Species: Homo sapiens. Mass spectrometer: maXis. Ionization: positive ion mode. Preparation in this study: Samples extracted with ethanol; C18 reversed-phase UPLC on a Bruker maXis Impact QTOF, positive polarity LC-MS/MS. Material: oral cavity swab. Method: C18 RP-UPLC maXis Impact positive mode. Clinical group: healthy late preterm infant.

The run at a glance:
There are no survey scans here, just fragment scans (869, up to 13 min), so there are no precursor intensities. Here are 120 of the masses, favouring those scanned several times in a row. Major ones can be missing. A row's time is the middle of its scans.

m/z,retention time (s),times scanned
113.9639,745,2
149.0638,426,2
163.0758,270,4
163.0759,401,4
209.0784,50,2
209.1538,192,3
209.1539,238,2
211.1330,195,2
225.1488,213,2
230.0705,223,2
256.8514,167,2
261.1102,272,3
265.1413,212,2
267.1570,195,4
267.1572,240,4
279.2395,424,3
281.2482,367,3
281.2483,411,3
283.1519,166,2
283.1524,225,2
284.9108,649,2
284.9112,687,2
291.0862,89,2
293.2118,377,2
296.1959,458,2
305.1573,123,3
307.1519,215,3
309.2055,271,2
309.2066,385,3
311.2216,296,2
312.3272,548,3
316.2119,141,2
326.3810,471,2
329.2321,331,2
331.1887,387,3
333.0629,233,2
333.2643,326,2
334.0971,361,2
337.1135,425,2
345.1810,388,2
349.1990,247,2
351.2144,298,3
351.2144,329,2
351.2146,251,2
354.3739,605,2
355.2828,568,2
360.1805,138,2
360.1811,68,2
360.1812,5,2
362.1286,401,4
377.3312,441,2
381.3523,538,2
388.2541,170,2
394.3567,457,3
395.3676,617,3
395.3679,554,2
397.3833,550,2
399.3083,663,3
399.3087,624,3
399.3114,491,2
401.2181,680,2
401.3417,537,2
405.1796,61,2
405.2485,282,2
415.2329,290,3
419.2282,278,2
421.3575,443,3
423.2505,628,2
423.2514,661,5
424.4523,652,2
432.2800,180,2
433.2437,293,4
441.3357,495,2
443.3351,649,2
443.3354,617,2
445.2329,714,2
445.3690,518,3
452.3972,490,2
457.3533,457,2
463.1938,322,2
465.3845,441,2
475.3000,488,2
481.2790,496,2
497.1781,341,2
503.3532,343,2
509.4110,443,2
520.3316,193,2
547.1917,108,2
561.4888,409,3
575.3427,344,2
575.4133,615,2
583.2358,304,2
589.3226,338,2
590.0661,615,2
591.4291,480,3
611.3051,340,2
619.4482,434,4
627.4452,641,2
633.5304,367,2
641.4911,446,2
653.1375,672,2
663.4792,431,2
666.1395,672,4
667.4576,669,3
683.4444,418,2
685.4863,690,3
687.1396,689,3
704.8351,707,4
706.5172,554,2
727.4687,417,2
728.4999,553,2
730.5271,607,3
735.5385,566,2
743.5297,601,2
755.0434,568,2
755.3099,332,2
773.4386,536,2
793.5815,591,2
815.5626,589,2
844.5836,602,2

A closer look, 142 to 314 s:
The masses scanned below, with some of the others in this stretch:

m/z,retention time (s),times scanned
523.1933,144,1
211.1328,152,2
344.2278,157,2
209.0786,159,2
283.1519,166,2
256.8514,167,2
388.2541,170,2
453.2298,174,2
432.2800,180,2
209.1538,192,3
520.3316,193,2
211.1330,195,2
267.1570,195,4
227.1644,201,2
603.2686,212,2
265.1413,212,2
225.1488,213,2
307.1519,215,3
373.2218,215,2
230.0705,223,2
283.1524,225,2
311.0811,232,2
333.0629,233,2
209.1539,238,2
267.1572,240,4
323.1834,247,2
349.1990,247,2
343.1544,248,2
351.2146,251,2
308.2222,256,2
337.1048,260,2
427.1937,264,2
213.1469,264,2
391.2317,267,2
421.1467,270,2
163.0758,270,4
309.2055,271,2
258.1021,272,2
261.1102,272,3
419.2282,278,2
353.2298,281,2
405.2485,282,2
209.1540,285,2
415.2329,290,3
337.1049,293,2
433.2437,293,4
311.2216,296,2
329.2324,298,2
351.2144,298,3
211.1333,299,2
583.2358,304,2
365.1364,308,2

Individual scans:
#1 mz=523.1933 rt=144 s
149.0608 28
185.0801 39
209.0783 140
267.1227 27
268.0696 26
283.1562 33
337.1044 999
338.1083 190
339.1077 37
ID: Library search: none. Formula candidates: C24H31N2O11+ 0.13.

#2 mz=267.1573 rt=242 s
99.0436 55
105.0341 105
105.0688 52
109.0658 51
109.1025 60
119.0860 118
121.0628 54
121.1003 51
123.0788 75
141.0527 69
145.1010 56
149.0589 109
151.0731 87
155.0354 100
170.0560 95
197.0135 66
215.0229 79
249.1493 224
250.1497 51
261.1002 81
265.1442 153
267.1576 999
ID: Ion formula probably C15H23O4+. A better scan would help confirm this.

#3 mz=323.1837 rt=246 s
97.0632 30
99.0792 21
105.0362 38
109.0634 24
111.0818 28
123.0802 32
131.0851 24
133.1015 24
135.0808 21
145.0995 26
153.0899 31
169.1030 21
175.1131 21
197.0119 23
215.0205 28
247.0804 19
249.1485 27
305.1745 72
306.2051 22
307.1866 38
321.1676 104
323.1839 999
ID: Ion formula probably C16H28NaO5+.
Structure candidates for C16H28O5 [M+Na]+, most likely first:
  0.38 Berkeleylactone F, CC1OC(=O)C=CC(O)C(O)CCCCCCCCC1O
  0.62 other

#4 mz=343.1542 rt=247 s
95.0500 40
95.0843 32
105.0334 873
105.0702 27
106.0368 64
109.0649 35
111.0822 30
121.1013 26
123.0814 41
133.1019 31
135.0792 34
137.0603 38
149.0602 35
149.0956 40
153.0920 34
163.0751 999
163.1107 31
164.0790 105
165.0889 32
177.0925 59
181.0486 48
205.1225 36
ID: [M+H]+ of C20H22O5; best candidate, uncertain: Di(propylene glycol) dibenzoate, CC(COCC(C)OC(=O)c1ccccc1)OC(=O)c1ccccc1.
Structure candidates for C20H22O5 [M+H]+, most likely first:
  0.58 Di(propylene glycol) dibenzoate, CC(COCC(C)OC(=O)c1ccccc1)OC(=O)c1ccccc1
  0.11 2-(2-benzoyloxypropoxy)propyl benzoate, CC(COC(=O)c1ccccc1)OCC(C)OC(=O)c1ccccc1
  0.10 3-(3-benzoyloxypropoxy)propyl benzoate, O=C(OCCCOCCCOC(=O)c1ccccc1)c1ccccc1
  0.09 2-(1-benzoyloxypropan-2-yloxy)propyl benzoate, CC(COC(=O)c1ccccc1)OC(C)COC(=O)c1ccccc1
  0.12 other

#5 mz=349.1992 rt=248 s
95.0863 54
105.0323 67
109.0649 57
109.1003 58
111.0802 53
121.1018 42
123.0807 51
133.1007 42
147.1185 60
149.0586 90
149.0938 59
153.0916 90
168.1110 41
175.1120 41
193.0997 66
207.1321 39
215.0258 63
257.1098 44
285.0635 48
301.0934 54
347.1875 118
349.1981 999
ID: Ion formula C20H29O5+; adduct and structure open. A better scan would help confirm this.

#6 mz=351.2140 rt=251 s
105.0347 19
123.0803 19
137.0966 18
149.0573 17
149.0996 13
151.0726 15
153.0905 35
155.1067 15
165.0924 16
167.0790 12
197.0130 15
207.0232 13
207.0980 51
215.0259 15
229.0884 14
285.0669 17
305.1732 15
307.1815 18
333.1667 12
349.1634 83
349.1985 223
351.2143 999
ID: Ion formula probably C20H31O5+. A better scan would help confirm this.

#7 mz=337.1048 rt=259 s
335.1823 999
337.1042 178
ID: Ion formula probably C18H18NaO5+. A better scan would help confirm this. Much of the strong signal is not assigned to this ion.

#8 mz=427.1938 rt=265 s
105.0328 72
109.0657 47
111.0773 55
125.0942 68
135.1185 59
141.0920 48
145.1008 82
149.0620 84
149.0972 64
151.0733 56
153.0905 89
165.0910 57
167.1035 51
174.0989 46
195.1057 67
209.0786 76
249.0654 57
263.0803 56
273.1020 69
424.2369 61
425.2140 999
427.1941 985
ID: Ion formula C19H32NaO9+; adduct and structure open. Another ion of the same compound would help confirm this.

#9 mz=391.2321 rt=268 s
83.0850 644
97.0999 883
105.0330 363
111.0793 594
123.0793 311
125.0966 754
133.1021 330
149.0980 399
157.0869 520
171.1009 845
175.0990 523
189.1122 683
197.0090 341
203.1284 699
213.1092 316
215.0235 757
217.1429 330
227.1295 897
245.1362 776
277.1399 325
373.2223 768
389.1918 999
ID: Ion formula probably C19H35O8+.
Structure candidates for C19H34O8 [M+H]+, most likely first:
  0.15 CCC(CC(C)C(=O)OCC(O)COC(=O)CCCCCCO)C(=O)OC
  0.03 CCC(C)(C)C(=O)OCC(C)(COC(=O)C(C)(C)O)COC(=O)C(C)(C)O
  0.82 other

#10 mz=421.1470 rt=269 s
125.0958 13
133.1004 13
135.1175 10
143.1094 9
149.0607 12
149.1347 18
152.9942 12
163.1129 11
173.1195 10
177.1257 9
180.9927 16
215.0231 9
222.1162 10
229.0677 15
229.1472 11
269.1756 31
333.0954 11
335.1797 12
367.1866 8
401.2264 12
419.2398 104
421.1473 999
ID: Ion formula probably C19H26NaO9+. A better scan would help confirm this.

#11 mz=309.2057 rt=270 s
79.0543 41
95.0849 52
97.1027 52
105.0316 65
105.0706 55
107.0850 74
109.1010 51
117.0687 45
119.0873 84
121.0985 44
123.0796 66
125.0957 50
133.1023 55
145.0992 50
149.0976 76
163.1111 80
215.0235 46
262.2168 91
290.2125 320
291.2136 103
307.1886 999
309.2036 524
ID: Ion formula probably C18H29O4+.

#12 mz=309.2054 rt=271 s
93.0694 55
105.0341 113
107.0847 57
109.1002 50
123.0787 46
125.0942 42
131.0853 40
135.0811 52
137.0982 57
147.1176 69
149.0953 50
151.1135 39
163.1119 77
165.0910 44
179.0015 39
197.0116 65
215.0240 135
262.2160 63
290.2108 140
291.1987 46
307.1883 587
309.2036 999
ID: Ion formula probably C18H29O4+. This spectrum alone may not be enough to confirm it.

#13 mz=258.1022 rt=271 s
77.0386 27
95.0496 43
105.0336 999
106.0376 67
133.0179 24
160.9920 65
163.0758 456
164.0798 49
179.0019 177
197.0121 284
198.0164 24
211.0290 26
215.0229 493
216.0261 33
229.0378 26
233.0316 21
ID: Reads as calcium adduct ion (CaC10H20NO4+).

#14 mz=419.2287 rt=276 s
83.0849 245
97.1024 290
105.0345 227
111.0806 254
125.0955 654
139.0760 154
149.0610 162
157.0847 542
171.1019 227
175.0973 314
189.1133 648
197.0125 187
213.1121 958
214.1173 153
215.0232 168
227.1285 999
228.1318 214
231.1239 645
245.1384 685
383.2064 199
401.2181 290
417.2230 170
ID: Ion formula probably C20H35O9+.

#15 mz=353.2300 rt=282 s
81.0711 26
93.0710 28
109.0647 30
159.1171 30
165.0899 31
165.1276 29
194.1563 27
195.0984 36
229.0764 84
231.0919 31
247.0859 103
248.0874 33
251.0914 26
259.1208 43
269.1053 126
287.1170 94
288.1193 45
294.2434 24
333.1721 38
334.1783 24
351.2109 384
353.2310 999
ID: Ion formula probably C20H33O5+. A better scan would help confirm this.

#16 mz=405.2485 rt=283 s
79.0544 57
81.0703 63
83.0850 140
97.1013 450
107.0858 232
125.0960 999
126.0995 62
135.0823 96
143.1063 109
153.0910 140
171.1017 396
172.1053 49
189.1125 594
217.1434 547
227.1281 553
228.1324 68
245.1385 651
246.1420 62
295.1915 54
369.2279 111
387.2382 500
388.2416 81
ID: Ion formula probably C20H37O8+.

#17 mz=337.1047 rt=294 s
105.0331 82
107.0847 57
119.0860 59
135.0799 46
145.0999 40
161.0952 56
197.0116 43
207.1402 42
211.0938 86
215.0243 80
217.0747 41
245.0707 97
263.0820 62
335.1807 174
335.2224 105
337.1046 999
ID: Ion formula probably C18H18NaO5+. A better scan would help confirm this.

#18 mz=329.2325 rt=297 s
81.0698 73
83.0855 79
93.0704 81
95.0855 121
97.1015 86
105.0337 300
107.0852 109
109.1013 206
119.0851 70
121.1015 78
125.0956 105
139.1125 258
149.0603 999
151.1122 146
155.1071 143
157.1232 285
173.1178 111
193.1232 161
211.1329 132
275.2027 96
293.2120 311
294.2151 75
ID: Tentatively the lipid FA 18:2;O3 (C18H32O5, [M+H]+).

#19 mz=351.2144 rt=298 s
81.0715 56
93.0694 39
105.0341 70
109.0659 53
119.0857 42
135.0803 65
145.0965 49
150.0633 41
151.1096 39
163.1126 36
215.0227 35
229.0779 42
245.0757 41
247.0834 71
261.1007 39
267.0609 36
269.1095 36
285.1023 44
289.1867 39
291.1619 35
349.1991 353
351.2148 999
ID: Comes out with scan 18, and the two masses fit one molecule, C18H32O5, as [M+H]+ there and [M+Na]+ here. Without that clue: Ion formula C20H31O5+; adduct and structure open. A better scan would help confirm this.

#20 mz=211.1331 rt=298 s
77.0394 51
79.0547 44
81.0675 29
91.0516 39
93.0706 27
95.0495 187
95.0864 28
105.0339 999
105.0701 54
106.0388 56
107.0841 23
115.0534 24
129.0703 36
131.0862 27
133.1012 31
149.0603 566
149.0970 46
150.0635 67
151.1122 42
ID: Ion C12H19O3+, likely [M+H]+ of C12H18O3; structure open.

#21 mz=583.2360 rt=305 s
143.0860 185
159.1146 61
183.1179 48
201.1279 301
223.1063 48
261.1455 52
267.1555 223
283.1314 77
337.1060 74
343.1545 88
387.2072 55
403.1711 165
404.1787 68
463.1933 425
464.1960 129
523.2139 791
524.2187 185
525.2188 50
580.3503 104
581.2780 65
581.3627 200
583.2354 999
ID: Ion formula probably C26H40NaO13+.

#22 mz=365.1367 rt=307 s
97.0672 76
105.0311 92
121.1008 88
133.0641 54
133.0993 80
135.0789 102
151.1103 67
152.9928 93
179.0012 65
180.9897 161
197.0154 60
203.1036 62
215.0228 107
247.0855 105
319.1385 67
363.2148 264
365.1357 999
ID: Ion formula probably C20H22NaO5+. A better scan would help confirm this.

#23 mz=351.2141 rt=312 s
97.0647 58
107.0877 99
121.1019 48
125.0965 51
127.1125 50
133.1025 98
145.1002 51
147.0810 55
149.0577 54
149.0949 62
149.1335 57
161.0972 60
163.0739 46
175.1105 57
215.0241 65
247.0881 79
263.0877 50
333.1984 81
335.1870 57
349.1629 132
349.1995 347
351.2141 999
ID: This mass peaks at the same time as that of scan 18, and together they fit one molecule, C18H32O5, as [M+H]+ there and [M+Na]+ here. The ion is then C18H32NaO5+.

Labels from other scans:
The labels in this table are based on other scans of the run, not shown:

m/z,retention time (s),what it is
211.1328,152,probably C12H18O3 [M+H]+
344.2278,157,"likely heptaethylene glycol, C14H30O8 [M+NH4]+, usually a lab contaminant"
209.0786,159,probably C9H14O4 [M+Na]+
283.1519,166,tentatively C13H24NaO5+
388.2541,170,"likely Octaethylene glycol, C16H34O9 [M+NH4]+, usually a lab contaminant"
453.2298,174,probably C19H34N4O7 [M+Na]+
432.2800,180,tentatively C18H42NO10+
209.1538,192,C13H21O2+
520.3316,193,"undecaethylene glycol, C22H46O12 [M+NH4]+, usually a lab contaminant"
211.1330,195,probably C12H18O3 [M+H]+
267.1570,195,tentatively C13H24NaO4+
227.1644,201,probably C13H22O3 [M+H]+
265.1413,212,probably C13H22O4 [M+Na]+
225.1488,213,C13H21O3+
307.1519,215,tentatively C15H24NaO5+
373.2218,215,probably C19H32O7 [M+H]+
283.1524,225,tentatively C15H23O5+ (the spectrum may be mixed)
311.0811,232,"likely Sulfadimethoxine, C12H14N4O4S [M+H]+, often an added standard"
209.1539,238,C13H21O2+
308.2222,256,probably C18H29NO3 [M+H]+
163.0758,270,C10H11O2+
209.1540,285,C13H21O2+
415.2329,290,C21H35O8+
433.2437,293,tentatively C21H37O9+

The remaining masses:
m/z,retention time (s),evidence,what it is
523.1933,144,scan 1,unknown
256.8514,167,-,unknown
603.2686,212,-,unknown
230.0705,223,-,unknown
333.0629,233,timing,"probably [M+Na]+ of the molecule that gives 311.0811 (likely Sulfadimethoxine), often an added standard"
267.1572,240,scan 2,tentatively C15H23O4+
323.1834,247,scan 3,tentatively C16H28NaO5+
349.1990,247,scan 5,probably C20H29O5+
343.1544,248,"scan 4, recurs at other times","tentatively Di(propylene glycol) dibenzoate, C20H22O5 [M+H]+, usually a lab contaminant (perhaps background, or a peak's tail)"
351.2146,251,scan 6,tentatively C20H31O5+
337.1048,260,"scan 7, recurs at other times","tentatively C18H18NaO5+ (the spectrum may be mixed) (perhaps background, or a peak's tail)"
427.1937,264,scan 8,probably C19H32NaO9+
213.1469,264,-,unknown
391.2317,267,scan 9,tentatively C19H35O8+
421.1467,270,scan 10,tentatively C19H26NaO9+
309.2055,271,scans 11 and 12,tentatively C18H29O4+
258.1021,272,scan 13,probably a calcium adduct ion
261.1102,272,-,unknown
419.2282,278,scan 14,tentatively C20H35O9+
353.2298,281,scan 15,tentatively C20H33O5+
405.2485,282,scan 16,tentatively C20H37O8+
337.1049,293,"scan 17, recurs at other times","tentatively C18H18NaO5+ (perhaps background, or a peak's tail)"
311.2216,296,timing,probably [M+H-H2O]+ of the molecule that gives 329.2324 (tentatively FA 18:2;O3)
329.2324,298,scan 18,"tentatively FA 18:2;O3, C18H32O5 [M+H]+"
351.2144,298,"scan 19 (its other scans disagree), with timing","probably C20H31O5+, though it may just be [M+Na]+ of the molecule that gives 329.2324 (tentatively FA 18:2;O3)"
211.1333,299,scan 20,probably C12H18O3 [M+H]+
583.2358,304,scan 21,tentatively C26H40NaO13+
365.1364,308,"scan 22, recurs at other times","tentatively C20H22NaO5+ (perhaps background, or a peak's tail)"

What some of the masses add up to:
- At 232 s, 2 masses probably come from one molecule, likely Sulfadimethoxine (C12H14N4O4S), often an added standard: 311.0811 [M+H]+ and 333.0629 [M+Na]+.
- At 298 s, 2 masses probably come from one molecule, tentatively FA 18:2;O3 (C18H32O5): 329.2324 [M+H]+ and 311.2216 [M+H-H2O]+.